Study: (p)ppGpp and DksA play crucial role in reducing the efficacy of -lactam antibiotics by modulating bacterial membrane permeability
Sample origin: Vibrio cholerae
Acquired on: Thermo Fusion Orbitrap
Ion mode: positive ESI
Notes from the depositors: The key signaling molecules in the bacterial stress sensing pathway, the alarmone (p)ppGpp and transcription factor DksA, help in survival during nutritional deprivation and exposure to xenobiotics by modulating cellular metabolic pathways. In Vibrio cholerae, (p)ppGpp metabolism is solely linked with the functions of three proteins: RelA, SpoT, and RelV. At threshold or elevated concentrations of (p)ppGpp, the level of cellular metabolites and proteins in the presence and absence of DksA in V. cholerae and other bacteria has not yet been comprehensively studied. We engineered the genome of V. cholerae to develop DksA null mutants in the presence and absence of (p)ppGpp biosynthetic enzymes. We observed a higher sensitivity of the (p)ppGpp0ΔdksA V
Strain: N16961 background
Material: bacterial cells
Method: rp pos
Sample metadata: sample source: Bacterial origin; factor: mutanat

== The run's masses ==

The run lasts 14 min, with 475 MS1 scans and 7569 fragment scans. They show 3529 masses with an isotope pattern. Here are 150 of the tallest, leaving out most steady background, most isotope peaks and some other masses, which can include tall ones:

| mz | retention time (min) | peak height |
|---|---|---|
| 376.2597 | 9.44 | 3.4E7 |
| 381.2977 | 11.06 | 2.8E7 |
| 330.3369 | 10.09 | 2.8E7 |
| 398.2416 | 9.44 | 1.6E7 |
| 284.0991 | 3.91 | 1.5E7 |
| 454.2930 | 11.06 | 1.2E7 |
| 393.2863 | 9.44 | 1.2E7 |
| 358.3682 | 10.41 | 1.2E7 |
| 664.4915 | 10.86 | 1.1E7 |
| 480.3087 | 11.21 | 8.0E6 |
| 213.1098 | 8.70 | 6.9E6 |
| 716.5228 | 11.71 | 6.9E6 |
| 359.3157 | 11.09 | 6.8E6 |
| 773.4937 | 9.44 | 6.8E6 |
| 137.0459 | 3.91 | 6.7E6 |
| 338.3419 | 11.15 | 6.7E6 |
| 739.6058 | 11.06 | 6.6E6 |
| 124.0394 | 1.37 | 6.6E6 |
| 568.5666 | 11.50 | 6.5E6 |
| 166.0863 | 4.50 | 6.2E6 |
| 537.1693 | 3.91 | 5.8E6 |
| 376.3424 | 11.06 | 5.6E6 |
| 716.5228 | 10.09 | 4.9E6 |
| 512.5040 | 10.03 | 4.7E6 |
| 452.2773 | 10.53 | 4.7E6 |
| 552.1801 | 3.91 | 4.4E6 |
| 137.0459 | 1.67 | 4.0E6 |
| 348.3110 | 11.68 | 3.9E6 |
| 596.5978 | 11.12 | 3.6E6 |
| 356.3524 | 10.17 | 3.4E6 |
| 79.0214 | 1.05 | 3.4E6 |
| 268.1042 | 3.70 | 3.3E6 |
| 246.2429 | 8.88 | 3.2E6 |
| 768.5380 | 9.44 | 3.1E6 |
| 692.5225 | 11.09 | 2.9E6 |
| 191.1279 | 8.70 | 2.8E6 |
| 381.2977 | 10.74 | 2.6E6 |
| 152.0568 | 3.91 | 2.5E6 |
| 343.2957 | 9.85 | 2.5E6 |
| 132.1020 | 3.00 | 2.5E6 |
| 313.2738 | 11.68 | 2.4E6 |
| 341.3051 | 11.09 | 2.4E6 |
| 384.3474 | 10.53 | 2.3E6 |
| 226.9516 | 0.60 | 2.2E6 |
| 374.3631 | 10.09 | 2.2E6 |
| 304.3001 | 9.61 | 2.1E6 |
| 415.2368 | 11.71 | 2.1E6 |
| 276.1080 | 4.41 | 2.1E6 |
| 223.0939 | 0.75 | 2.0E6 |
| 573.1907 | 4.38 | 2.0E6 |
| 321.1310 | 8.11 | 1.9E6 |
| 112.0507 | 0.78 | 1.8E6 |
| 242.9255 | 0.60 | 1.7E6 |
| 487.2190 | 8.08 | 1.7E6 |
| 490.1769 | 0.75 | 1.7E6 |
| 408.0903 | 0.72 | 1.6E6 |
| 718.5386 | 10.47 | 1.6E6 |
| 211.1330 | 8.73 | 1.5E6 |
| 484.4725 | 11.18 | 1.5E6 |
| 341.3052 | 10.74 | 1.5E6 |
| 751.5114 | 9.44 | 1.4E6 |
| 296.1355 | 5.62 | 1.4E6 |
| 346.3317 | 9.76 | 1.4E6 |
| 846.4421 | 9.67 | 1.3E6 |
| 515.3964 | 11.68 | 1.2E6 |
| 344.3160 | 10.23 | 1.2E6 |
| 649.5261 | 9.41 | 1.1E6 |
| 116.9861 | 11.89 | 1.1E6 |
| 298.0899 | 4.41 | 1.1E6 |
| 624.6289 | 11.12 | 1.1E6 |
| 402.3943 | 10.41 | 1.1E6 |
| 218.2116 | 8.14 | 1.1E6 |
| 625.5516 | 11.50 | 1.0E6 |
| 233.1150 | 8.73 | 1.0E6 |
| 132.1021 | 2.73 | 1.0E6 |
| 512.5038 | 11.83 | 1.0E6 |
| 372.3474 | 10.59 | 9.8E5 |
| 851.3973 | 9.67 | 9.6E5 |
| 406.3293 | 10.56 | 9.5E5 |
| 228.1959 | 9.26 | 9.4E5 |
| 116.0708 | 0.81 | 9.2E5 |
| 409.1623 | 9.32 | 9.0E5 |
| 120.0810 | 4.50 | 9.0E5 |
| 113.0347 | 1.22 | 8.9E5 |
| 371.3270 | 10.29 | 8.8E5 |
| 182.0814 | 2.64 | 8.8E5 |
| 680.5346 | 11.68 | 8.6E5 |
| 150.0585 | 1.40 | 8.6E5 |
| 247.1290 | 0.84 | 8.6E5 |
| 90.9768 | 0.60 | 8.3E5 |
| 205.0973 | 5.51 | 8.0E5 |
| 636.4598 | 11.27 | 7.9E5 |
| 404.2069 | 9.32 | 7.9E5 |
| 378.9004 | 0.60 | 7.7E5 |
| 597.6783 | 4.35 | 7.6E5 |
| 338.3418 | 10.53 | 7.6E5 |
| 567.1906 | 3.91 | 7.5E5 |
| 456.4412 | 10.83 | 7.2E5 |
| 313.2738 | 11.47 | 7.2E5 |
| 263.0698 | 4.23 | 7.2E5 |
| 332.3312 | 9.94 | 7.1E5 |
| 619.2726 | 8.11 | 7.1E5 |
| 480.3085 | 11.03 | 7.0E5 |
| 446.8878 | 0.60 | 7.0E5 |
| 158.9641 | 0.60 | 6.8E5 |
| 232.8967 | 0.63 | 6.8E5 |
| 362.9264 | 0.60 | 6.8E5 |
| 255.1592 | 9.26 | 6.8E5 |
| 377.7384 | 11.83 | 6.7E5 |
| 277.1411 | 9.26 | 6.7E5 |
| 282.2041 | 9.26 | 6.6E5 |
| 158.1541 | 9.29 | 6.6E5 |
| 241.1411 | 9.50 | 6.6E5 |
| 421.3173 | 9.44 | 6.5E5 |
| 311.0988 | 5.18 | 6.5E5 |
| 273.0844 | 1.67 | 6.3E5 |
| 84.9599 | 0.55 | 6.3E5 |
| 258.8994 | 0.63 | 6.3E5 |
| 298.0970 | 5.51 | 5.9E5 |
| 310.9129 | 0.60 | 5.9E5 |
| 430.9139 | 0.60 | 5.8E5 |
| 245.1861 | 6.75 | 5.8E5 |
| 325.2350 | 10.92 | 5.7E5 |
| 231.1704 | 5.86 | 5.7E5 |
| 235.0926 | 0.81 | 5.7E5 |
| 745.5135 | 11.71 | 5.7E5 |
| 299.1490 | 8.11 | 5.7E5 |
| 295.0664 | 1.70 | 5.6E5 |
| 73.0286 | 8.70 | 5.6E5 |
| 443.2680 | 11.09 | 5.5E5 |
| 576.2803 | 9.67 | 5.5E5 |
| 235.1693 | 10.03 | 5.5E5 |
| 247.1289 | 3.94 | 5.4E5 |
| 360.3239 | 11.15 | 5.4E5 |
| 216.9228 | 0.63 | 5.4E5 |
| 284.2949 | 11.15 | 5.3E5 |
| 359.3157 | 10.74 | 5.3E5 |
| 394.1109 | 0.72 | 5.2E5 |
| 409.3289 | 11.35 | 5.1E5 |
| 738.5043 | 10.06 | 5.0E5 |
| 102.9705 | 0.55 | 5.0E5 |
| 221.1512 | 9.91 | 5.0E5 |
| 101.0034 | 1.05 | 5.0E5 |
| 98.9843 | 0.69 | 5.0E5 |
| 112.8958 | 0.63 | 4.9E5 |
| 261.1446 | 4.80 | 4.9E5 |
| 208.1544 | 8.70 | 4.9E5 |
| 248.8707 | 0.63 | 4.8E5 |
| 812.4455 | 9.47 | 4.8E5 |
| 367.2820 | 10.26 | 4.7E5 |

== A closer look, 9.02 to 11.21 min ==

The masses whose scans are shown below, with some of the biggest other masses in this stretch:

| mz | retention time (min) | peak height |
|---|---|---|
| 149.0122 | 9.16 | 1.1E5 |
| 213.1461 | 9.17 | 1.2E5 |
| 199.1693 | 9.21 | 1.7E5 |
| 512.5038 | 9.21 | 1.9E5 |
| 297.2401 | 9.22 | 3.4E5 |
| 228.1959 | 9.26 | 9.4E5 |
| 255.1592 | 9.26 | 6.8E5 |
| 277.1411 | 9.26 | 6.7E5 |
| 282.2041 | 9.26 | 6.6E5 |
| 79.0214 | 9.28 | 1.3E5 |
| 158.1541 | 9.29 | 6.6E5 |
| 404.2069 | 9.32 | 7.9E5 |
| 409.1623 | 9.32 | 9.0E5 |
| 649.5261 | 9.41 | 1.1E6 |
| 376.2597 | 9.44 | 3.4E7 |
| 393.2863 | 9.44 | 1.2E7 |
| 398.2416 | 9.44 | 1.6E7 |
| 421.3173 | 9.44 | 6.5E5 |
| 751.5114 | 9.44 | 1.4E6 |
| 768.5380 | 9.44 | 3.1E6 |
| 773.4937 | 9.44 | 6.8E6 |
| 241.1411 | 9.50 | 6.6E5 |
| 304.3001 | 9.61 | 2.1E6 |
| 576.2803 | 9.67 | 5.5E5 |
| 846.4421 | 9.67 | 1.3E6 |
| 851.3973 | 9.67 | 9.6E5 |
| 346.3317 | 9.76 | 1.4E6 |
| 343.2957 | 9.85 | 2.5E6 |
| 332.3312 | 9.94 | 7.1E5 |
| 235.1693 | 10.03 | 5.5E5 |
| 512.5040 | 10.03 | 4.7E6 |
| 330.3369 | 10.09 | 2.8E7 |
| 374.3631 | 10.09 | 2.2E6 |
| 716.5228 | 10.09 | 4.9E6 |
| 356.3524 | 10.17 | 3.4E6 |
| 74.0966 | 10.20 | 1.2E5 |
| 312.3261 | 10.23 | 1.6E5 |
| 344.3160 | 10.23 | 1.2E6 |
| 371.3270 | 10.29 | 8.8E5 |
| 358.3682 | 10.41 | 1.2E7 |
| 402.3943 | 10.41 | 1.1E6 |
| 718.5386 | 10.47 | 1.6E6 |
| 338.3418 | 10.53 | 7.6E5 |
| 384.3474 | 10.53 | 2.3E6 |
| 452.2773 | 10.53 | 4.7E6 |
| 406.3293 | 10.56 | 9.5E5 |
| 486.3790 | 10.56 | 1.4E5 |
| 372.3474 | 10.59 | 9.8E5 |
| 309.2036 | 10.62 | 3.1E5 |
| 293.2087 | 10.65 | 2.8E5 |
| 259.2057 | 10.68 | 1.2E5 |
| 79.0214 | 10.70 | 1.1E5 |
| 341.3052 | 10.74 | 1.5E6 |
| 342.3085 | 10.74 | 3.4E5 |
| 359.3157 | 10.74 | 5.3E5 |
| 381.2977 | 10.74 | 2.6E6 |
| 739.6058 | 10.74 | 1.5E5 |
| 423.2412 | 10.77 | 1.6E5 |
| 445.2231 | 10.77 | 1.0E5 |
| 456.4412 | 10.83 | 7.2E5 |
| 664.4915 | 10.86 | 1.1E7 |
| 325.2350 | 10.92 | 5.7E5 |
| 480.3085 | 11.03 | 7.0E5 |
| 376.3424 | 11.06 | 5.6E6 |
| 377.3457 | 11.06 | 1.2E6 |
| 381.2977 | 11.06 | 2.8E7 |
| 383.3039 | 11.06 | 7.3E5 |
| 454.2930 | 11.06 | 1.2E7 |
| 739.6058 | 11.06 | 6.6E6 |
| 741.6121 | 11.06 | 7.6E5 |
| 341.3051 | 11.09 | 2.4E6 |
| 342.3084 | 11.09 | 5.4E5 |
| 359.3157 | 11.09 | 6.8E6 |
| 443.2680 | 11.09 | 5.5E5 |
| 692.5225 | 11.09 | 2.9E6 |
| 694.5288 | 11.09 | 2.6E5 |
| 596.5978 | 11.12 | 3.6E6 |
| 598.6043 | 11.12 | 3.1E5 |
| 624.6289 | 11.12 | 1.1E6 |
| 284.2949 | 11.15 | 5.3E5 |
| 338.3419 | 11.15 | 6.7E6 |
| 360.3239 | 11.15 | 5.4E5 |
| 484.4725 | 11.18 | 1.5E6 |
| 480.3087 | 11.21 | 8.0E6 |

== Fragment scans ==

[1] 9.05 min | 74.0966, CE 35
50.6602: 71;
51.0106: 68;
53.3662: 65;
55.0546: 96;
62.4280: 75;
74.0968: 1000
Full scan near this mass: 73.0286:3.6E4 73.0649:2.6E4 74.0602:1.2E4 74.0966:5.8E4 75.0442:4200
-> Tentative composition C4H12N+. This scan alone may not settle the call.

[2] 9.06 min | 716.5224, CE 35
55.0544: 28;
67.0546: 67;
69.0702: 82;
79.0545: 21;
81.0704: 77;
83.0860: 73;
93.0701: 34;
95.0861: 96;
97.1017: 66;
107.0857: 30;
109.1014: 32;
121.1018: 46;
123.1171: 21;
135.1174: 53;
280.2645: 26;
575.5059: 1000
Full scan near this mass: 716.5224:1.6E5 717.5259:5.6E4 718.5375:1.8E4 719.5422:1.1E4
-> phosphatidylethanolamine; PE 34:2; C39H74NO8P; [M+H]+.
Assigned peaks: 67.0546: C5H7+ | 69.0702: C5H9+ | 81.0704: C6H9+ | 83.0860: C6H11+ | 95.0861: C7H11+ | 97.1017: C7H13+ | 121.1018: C9H13+ | 135.1174: C10H15+ | 575.5059: C37H67O4+

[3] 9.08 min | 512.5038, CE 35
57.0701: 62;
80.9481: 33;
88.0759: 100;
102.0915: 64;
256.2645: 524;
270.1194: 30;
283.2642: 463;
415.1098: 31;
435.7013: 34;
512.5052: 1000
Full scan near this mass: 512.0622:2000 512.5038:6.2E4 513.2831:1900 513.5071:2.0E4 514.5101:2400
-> Composition C32H66NO3+; not identified further.
Assigned peaks: 57.0701: C4H9+ | 88.0759: C4H10NO+ | 102.0915: C5H12NO+ | 256.2645: C16H34NO+ | 283.2642: C18H35O2+ | 512.5052: precursor

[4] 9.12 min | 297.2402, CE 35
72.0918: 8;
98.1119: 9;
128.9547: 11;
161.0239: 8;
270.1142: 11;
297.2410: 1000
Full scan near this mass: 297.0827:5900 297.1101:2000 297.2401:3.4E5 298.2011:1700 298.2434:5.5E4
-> Composition C16H34NaO3+; not identified further. This ion alone may not settle the call.

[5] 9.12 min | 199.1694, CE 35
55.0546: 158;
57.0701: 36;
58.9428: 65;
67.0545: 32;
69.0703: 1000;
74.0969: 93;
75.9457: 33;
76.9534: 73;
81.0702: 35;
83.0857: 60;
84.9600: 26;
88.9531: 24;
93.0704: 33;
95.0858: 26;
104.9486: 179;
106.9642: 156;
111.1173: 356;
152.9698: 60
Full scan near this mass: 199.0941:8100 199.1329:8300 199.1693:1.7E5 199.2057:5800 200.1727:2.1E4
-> Composition C12H23O2+; not identified further.
Assigned peaks: 55.0546: C4H7+ | 69.0703: C5H9+ | 83.0857: C6H11+ | 111.1173: C8H15+

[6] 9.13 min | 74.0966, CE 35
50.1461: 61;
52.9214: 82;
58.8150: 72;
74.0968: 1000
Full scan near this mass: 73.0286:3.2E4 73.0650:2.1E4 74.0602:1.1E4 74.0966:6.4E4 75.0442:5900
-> Tentative composition C4H12N+. This scan alone may not settle the call.

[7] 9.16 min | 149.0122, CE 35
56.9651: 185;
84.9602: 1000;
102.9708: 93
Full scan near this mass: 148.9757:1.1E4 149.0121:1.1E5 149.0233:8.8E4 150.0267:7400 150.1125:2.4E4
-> Reads as calcium adduct ion (CaC3H9O4+). The spectrum may be mixed.

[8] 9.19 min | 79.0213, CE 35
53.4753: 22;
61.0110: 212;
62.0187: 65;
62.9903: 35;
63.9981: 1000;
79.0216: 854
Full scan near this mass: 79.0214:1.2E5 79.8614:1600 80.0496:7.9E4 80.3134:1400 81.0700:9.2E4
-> [M+H]+ of C2H6OS: Dimethyl sulfoxide, C[S+](C)[O-].
Assigned peaks: 61.0110: C2H5S+ | 79.0216: precursor
Structure candidates for C2H6OS [M+H]+, most likely first: Dimethyl sulfoxide, C[S+](C)[O-] 0.90 | other 0.10

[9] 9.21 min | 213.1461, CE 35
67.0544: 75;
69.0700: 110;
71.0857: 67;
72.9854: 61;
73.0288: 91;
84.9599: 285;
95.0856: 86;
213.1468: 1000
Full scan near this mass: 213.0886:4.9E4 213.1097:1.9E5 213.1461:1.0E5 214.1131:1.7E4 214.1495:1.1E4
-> By mass alone: 71.0857 C5H11+. No formula scored well. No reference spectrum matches. The spectrum may be mixed.

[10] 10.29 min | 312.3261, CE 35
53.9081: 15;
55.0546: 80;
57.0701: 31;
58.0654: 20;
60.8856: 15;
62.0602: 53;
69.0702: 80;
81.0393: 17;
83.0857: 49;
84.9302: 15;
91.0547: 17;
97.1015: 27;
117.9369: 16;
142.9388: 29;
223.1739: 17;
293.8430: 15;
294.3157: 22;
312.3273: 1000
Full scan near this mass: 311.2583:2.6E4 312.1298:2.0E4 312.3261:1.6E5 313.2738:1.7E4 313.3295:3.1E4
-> Likely formula C20H41NO ([M+H]+, ion C20H42NO+).
Assigned peaks: 55.0546: C4H7+ | 57.0701: C4H9+ | 58.0654: C3H8N+ | 62.0602: C2H8NO+ | 69.0702: C5H9+ | 83.0857: C6H11+ | 97.1015: C7H13+ | 294.3157: C20H40N+ | 312.3273: precursor
Structure candidates for C20H41NO [M+H]+, most likely first: 2-[[(Z)-octadec-9-enyl]amino]ethanol, CCCCCCCCC=CCCCCCCCCNCCO 0.46 | other 0.54

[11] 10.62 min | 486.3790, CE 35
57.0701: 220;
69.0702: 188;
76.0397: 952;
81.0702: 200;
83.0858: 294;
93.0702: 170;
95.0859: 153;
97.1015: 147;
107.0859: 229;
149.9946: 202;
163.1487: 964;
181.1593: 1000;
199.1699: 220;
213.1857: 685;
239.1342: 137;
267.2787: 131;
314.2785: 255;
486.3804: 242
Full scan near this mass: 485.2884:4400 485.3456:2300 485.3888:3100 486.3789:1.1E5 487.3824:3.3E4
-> Tentative formulas, best first: C27H52NO6+ 0.76. If C27H52NO6+: fragments: 213.1857 C13H25O2+, 199.1699 C12H23O2+, 181.1593 C12H21O+, 163.1487 C12H19+, 107.0859 C8H11+, 97.1015 C7H13+, 95.0859 C7H11+, 93.0702 C7H9+, 83.0858 C6H11+, 81.0702 C6H9+, 69.0702 C5H9+, 57.0701 C4H9+. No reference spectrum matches.

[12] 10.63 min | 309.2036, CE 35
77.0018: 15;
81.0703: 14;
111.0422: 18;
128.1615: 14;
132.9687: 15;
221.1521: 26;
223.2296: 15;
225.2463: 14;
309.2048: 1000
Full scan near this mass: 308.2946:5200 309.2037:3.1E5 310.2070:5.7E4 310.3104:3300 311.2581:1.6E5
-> Likely formula C16H30O4 ([M+Na]+, ion C16H30NaO4+).
Assigned peaks: 81.0703: C6H9+ | 111.0422: C4H8NaO2+ | 221.1521: C12H22NaO2+ | 309.2048: precursor
Structure candidates for C16H30O4 [M+Na]+, most likely first: 2,2,4-Trimethyl-1,3-pentadienol diisobutyrate, CC(C)C(=O)OCC(C)(C)C(OC(=O)C(C)C)C(C)C 0.48 | ethyl (4Z)-6-ethyl-4-ethylidene-3,6-dihydroxydecanoate, CC=C(CC(O)(CC)CCCC)C(O)CC(=O)OCC 0.06 | 2,4,4-trimethylpentane-1,3-diyl bis(2-methylpropanoate), CC(C)C(=O)OCC(C)C(OC(=O)C(C)C)C(C)(C)C 0.05 | other 0.41

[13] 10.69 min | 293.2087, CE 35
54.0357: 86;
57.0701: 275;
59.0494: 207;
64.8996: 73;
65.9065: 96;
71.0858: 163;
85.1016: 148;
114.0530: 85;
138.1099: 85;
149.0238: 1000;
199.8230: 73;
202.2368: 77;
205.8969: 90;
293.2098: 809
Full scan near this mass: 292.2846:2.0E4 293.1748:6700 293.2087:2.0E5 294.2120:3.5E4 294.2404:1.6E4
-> By mass alone: 85.1016 C6H13+, 71.0858 C5H11+, 59.0494 C3H7O+, 57.0701 C4H9+. Tentative formulas, best first: C16H30NaO3+ 0.25. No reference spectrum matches.

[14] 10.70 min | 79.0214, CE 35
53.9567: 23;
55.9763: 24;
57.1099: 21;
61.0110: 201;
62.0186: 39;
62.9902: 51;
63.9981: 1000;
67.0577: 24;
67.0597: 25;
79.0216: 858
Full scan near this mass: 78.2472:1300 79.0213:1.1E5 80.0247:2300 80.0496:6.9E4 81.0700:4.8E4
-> Likely Dimethyl sulfoxide, C[S+](C)[O-] (C2H6OS, [M+H]+). This scan alone may not settle the call.
Assigned peaks: 61.0110: C2H5S+ | 62.9902: CH3OS+ | 79.0216: precursor
Structure candidates for C2H6OS [M+H]+, most likely first: Dimethyl sulfoxide, C[S+](C)[O-] 0.84 | other 0.16

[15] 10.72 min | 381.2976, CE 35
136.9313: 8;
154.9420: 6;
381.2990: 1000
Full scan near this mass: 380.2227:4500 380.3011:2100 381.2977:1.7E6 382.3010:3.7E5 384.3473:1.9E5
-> Composition C21H42NaO4+; not identified further. This ion alone may not settle the call.

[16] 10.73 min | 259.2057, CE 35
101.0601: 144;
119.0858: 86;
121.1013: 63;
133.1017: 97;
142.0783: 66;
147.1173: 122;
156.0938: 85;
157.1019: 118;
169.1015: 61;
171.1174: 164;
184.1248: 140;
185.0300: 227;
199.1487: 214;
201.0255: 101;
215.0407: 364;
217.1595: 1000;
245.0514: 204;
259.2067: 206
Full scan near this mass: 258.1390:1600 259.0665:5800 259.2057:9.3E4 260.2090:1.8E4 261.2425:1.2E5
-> Tentative composition C18H27O+.
Assigned peaks: 119.0858: C9H11+ | 121.1013: C9H13+ | 133.1017: C10H13+ | 147.1173: C11H15+ | 157.1019: C12H13+ | 171.1174: C13H15+ | 184.1248: C14H16+• | 199.1487: C15H19+ | 217.1595: C15H21O+ | 259.2067: precursor

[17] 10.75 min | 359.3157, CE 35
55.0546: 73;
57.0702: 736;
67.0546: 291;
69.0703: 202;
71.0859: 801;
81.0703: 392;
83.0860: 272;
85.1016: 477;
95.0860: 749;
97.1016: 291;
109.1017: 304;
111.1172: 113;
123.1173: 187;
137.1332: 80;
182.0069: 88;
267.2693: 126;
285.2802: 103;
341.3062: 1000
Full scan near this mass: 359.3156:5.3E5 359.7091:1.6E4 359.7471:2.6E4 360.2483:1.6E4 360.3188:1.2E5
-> Elutes with scan 15, and the two masses fit one molecule, C21H42O4, as [M+Na]+ there and [M+H]+ here. MG 18:0, C21H42O4, [M+H]+ (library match). (monoacylglycerol).
Assigned peaks: 55.0546: C4H7+ | 57.0702: C4H9+ | 67.0546: C5H7+ | 69.0703: C5H9+ | 71.0859: C5H11+ | 81.0703: C6H9+ | 83.0860: C6H11+ | 85.1016: C6H13+ | 95.0860: C7H11+ | 97.1016: C7H13+ | 109.1017: C8H13+ | 111.1172: C8H15+ | 123.1173: C9H15+ | 137.1332: C10H17+ | 267.2693: C18H35O+ | 285.2802: C18H37O2+ | 341.3062: C21H41O3+

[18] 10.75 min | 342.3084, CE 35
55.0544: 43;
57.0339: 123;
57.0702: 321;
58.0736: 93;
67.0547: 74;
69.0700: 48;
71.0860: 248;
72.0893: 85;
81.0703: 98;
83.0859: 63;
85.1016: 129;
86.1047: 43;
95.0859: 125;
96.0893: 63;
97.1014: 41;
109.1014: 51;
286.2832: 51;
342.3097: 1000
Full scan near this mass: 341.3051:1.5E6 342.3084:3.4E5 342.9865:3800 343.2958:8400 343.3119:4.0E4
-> Composition C21H41O3+; not identified further. What was isolated is the M+1 isotope of that ion.

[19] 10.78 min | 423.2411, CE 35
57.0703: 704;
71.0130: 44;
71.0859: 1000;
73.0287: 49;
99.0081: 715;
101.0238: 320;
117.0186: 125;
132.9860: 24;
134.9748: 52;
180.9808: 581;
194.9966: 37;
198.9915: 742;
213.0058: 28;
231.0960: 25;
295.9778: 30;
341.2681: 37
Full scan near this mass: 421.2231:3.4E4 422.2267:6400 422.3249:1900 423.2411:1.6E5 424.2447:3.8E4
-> [M+H]+ of C20H38O7S; a weak lead is Docusate, CCCCC(CC)COC(=O)CC(C(=O)OCC(CC)CCCC)S(=O)(=O)O or something close to it. Likely class: Fatty Acyls.
Assigned peaks: 57.0703: C4H9+ | 71.0130: C3H3O2+ | 71.0859: C5H11+ | 73.0287: C3H5O2+ | 99.0081: C4H3O3+ | 101.0238: C4H5O3+ | 117.0186: C4H5O4+ | 134.9748: C3H3O4S+ | 180.9808: C4H5O6S+ | 198.9915: C4H7O7S+
Structure candidates for C20H38O7S [M+H]+, most likely first: Docusate, CCCCC(CC)COC(=O)CC(C(=O)OCC(CC)CCCC)S(=O)(=O)O 0.46 | 1,4-di(octan-3-yloxy)-1,4-dioxobutane-2-sulfonic acid, CCCCCC(CC)OC(=O)CC(C(=O)OC(CC)CCCCC)S(=O)(=O)O 0.07 | 1,4-di(octan-2-yloxy)-1,4-dioxobutane-2-sulfonic acid, CCCCCCC(C)OC(=O)CC(C(=O)OC(C)CCCCCC)S(=O)(=O)O 0.05 | 1,4-dioctoxy-1,4-dioxobutane-2-sulfonic acid, CCCCCCCCOC(=O)CC(C(=O)OCCCCCCCC)S(=O)(=O)O 0.05 | 1,4-di(octan-4-yloxy)-1,4-dioxobutane-2-sulfonic acid, CCCCC(CCC)OC(=O)CC(C(=O)OC(CCC)CCCC)S(=O)(=O)O 0.05 | other 0.32

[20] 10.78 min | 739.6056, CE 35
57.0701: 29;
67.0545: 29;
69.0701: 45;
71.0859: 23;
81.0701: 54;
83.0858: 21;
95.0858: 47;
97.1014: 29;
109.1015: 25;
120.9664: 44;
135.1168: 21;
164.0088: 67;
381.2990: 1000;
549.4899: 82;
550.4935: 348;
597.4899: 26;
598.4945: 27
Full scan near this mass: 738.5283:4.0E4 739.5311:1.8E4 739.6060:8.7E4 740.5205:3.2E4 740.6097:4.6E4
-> Comes out with scan 17, and together they fit one molecule, C21H42O4, as [M+H]+ there and [2M+Na]+ here. A weak lead: MG 18:0, C21H42O4, [2M+Na]+. This ion alone may not settle the call.
Assigned peaks: 69.0701: C5H9+ | 81.0701: C6H9+ | 95.0858: C7H11+ | 381.2990: C21H42NaO4+

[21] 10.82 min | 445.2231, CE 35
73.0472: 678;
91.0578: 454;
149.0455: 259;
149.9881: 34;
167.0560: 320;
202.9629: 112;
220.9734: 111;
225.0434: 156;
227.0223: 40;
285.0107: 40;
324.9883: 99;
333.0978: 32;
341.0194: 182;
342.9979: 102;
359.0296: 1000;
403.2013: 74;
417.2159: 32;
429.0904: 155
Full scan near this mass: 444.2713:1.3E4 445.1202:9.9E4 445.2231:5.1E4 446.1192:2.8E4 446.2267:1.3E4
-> Comes out with scan 19, and the two masses fit one molecule, C20H38O7S, as [M+H]+ there and [M+Na]+ here. So this ion is probably C20H38NaO7S+.

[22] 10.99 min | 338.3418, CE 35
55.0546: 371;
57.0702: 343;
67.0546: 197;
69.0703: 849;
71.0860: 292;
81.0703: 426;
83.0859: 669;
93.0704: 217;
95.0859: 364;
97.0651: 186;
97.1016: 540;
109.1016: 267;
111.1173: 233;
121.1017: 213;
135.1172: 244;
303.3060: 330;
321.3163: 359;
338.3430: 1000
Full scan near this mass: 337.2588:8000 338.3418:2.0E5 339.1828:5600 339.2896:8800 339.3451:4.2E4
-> C22H43NO, seen as [M+H]+: FA 22:1 amide.
Assigned peaks: 55.0546: C4H7+ | 57.0702: C4H9+ | 67.0546: C5H7+ | 69.0703: C5H9+ | 71.0860: C5H11+ | 81.0703: C6H9+ | 83.0859: C6H11+ | 93.0704: C7H9+ | 95.0859: C7H11+ | 97.0651: C6H9O+ | 97.1016: C7H13+ | 109.1016: C8H13+ | 111.1173: C8H15+ | 121.1017: C9H13+ | 135.1172: C10H15+ | 303.3060: C22H39+ | 321.3163: C22H41O+ | 338.3430: precursor

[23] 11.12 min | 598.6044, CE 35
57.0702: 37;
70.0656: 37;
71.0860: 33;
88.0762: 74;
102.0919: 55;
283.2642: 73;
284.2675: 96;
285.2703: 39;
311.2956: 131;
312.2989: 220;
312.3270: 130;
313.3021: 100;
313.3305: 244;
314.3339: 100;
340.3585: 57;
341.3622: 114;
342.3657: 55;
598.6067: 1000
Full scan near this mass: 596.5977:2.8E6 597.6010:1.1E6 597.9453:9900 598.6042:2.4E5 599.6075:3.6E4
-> Tentative composition C38H78NO3+. What was isolated is the M+2 isotope of that ion.

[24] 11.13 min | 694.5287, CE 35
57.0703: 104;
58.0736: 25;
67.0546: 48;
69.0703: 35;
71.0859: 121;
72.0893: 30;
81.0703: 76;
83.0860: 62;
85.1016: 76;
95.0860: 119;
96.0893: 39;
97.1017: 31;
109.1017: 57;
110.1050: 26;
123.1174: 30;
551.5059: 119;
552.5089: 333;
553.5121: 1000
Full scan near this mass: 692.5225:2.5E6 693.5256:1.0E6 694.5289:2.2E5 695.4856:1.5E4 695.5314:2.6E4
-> Losses from the precursor: C2H8NO4P to 553.5121. By mass alone: 109.1017 C8H13+, 95.0860 C7H11+, 85.1016 C6H13+, 83.0860 C6H11+, 81.0703 C6H9+, 71.0859 C5H11+, 57.0703 C4H9+. No formula scored well. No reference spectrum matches.

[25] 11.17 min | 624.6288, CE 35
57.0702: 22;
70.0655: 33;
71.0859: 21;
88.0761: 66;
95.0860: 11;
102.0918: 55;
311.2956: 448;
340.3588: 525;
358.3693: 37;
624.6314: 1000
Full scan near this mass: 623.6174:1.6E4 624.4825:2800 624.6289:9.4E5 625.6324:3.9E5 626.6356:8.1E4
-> [M+H]+ of C40H81NO3; a weak lead is 2-[2-hydroxyethyl(octadecyl)amino]ethyl octadecanoate, CCCCCCCCCCCCCCCCCCN(CCO)CCOC(=O)CCCCCCCCCCCCCCCCC or something close to it. Likely class: Fatty Acyls.
Assigned peaks: 57.0702: C4H9+ | 70.0655: C4H8N+ | 71.0859: C5H11+ | 88.0761: C4H10NO+ | 102.0918: C5H12NO+ | 311.2956: C20H39O2+ | 340.3588: C22H46NO+ | 358.3693: C22H48NO2+ | 624.6314: precursor

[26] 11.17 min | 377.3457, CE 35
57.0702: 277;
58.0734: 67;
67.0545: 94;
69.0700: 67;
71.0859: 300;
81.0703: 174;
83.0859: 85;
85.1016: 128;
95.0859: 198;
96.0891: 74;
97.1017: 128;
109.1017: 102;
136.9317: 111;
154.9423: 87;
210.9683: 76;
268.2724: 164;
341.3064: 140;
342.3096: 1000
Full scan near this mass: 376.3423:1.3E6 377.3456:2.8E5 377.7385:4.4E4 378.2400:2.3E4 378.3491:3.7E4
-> Composition C21H46NO4+; not identified further. Likely class: Glycerolipids. What was isolated is the M+1 isotope of that ion.

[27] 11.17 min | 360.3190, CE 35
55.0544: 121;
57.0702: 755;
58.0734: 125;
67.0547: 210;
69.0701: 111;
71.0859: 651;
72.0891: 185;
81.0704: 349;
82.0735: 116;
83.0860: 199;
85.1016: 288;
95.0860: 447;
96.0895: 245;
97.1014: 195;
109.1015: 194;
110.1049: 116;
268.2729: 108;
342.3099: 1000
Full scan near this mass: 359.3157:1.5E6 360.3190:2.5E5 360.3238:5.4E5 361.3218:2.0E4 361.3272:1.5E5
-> Appears at about the same time as scan 22, and the two masses fit one molecule, C22H43NO, as [M+H]+ there and [M+Na]+ here. Going by this scan only: Composition C21H43O4+; not identified further. Likely class: Glycerolipids. What was isolated is the M+1 isotope of that ion. The spectrum may be mixed.

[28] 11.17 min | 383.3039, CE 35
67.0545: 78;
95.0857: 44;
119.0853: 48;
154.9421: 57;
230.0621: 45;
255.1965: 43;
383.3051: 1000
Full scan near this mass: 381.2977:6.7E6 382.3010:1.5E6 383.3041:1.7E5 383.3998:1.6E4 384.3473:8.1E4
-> Tentative composition C21H42NaO4+. What was isolated is the M+2 isotope of that ion.

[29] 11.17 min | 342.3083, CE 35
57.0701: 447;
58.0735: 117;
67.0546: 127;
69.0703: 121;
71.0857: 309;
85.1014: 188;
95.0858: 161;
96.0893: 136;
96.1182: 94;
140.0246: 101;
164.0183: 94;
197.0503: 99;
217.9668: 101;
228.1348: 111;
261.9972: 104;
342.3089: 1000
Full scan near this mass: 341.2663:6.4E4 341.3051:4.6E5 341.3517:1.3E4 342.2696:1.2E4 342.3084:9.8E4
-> Composition C21H41O3+; not identified further. What was isolated is the M+1 isotope of that ion.

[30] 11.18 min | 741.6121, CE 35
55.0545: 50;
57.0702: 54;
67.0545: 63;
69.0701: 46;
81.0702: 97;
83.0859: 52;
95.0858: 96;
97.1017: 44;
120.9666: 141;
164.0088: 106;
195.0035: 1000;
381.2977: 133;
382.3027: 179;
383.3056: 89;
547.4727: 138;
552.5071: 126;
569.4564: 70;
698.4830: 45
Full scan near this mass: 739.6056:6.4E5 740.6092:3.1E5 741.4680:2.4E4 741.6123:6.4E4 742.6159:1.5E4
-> By mass alone: 95.0858 C7H11+, 83.0859 C6H11+, 81.0702 C6H9+, 67.0545 C5H7+, 57.0702 C4H9+, 55.0545 C4H7+. No formula scored well. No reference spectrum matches.

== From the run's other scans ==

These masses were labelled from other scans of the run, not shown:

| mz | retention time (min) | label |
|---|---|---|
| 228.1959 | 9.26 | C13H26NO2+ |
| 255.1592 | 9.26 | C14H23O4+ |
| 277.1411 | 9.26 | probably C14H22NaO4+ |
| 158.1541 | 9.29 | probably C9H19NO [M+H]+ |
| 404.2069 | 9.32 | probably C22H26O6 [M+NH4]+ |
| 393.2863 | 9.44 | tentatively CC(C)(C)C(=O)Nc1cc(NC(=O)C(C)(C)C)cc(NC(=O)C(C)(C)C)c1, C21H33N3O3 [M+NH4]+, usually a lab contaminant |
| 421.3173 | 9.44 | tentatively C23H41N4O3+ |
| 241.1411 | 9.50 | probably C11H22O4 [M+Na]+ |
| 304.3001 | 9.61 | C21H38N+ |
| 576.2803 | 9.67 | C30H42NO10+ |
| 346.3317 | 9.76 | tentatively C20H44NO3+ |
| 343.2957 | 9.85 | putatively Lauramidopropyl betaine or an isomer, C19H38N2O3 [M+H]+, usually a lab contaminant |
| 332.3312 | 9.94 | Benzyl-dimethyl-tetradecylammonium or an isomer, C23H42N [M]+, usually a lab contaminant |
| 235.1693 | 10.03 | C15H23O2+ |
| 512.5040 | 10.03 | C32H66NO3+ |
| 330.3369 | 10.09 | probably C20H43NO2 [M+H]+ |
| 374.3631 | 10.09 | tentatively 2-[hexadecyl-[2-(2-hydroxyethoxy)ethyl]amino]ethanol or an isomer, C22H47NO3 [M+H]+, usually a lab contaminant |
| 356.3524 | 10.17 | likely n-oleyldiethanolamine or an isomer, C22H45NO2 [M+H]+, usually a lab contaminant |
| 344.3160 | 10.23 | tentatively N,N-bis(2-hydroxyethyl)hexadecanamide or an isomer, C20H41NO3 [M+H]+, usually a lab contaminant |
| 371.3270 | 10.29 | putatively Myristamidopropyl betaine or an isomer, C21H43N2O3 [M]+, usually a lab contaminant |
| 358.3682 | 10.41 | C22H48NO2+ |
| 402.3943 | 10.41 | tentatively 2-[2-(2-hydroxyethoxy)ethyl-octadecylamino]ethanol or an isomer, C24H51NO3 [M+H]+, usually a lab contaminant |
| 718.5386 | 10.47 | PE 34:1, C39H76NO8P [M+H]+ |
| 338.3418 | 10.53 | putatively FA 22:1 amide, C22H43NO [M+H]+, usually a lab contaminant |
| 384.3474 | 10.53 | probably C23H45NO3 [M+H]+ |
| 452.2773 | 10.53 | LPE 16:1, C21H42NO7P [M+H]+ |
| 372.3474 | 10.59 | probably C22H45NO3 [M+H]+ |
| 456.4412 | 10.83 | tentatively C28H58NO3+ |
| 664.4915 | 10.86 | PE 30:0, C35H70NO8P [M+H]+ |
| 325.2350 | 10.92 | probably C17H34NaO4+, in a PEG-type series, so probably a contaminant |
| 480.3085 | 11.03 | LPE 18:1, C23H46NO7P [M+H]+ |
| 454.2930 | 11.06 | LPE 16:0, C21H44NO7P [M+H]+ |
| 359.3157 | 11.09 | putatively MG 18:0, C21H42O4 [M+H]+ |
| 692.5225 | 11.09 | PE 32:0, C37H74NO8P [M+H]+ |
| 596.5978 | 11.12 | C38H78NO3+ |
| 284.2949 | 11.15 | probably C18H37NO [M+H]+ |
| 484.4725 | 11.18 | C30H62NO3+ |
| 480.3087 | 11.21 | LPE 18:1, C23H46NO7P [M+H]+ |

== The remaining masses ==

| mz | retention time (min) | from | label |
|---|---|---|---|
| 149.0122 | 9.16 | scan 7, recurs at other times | probably a calcium adduct ion (perhaps background, or a peak's tail) |
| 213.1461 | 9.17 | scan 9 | not assigned |
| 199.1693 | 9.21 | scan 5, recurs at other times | C12H23O2+ (perhaps background, or a peak's tail) |
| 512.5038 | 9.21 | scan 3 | C32H66NO3+ |
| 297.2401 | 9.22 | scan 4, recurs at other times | probably C16H34NaO3+ (perhaps background, or a peak's tail) |
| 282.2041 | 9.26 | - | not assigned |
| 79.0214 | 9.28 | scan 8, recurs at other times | Dimethyl sulfoxide, C2H6OS [M+H]+, usually a lab contaminant (perhaps background, or a peak's tail) |
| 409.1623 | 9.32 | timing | probably [M+Na]+ of the molecule that gives 404.2069 (C22H26O6) |
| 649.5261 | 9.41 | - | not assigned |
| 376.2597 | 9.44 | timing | probably [M+H]+ of the molecule that gives 393.2863 (C21H33N3O3), usually a lab contaminant |
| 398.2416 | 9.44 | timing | probably [M+Na]+ of the molecule that gives 393.2863 (C21H33N3O3), usually a lab contaminant |
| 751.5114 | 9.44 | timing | probably [2M+H]+ of the molecule that gives 393.2863 (C21H33N3O3), usually a lab contaminant |
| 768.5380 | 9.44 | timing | probably [2M+NH4]+ of the molecule that gives 393.2863 (C21H33N3O3), usually a lab contaminant |
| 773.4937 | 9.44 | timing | probably [2M+Na]+ of the molecule that gives 393.2863 (C21H33N3O3), usually a lab contaminant |
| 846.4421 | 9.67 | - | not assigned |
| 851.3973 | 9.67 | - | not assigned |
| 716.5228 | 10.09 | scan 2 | PE 34:2, C39H74NO8P [M+H]+ |
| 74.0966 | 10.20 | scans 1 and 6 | tentatively C4H12N+ |
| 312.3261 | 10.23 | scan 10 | probably C20H41NO [M+H]+ |
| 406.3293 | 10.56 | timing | probably [M+Na]+ of the molecule that gives 384.3474 (C23H45NO3) |
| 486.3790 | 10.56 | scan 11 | not assigned |
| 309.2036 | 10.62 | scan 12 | probably C16H30O4 [M+Na]+ |
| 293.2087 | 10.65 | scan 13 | not assigned |
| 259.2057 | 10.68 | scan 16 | tentatively C18H27O+ |
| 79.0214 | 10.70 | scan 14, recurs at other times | likely Dimethyl sulfoxide, C2H6OS [M+H]+, usually a lab contaminant (perhaps background, or a peak's tail) |
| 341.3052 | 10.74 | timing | probably [M+H-H2O]+ of the molecule that gives 359.3157 (putatively MG 18:0) |
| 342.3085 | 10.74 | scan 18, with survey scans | probably an isotope peak of 341.3052 |
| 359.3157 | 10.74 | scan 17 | putatively MG 18:0, C21H42O4 [M+H]+ |
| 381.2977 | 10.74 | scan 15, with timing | probably [M+Na]+ of the molecule that gives 359.3157 (putatively MG 18:0) |
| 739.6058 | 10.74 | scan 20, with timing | probably [2M+Na]+ of the molecule that gives 359.3157 (putatively MG 18:0) |
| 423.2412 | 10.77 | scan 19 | tentatively Docusate or an isomer, C20H38O7S [M+H]+, usually a lab contaminant |
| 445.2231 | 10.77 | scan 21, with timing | probably [M+Na]+ of the molecule that gives 423.2412 (tentatively Docusate or an isomer), usually a lab contaminant |
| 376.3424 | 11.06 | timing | probably [M+NH4]+ of the molecule that gives 359.3157 (putatively MG 18:0) |
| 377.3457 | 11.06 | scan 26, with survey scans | probably an isotope peak of 376.3424 |
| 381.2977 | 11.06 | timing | probably [M+Na]+ of the molecule that gives 359.3157 (putatively MG 18:0) |
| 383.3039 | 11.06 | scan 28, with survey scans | probably an isotope peak of 381.2977 |
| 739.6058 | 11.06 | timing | probably [2M+Na]+ of the molecule that gives 359.3157 (putatively MG 18:0) |
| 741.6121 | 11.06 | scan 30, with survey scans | probably an isotope peak of 739.6058 |
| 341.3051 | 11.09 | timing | probably [M+H-H2O]+ of the molecule that gives 359.3157 (putatively MG 18:0) |
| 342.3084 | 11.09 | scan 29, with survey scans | probably an isotope peak of 341.3051 |
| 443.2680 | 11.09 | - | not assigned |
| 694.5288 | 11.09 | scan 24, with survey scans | probably an isotope peak of 692.5225 |
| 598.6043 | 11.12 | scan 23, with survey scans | probably an isotope peak of 596.5978 |
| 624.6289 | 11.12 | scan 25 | tentatively 2-[2-hydroxyethyl(octadecyl)amino]ethyl octadecanoate or an isomer, C40H81NO3 [M+H]+, usually a lab contaminant |
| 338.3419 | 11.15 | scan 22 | putatively FA 22:1 amide, C22H43NO [M+H]+, usually a lab contaminant |
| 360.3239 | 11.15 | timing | probably [M+Na]+ of the molecule that gives 338.3419 (putatively FA 22:1 amide), usually a lab contaminant |

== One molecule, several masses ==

- At 9.32 min, 2 masses probably come from one molecule, C22H26O6: 404.2069 [M+NH4]+ and 409.1623 [M+Na]+.
- At 9.44 min, 6 masses probably come from one molecule, tentatively CC(C)(C)C(=O)Nc1cc(NC(=O)C(C)(C)C)cc(NC(=O)C(C)(C)C)c1 (C21H33N3O3), usually a lab contaminant: 393.2863 [M+NH4]+, 376.2597 [M+H]+, 398.2416 [M+Na]+, 751.5114 [2M+H]+, 773.4937 [2M+Na]+ and 768.5380 [2M+NH4]+.
- At 10.53 min, 2 masses probably come from one molecule, C23H45NO3: 384.3474 [M+H]+ and 406.3293 [M+Na]+.
- At 10.74 min, 4 masses probably come from one molecule, putatively MG 18:0 (C21H42O4): 359.3157 [M+H]+, 381.2977 [M+Na]+, 341.3052 [M+H-H2O]+ and 739.6058 [2M+Na]+.
- At 10.77 min, 2 masses probably come from one molecule, tentatively Docusate or an isomer (C20H38O7S), usually a lab contaminant: 423.2412 [M+H]+ and 445.2231 [M+Na]+.
- At 11.09 min, 5 masses probably come from one molecule, putatively MG 18:0 (C21H42O4): 359.3157 [M+H]+, 381.2977 [M+Na]+, 376.3424 [M+NH4]+, 341.3051 [M+H-H2O]+ and 739.6058 [2M+Na]+.
- At 11.15 min, 2 masses probably come from one molecule, putatively FA 22:1 amide (C22H43NO), usually a lab contaminant: 338.3419 [M+H]+ and 360.3239 [M+Na]+.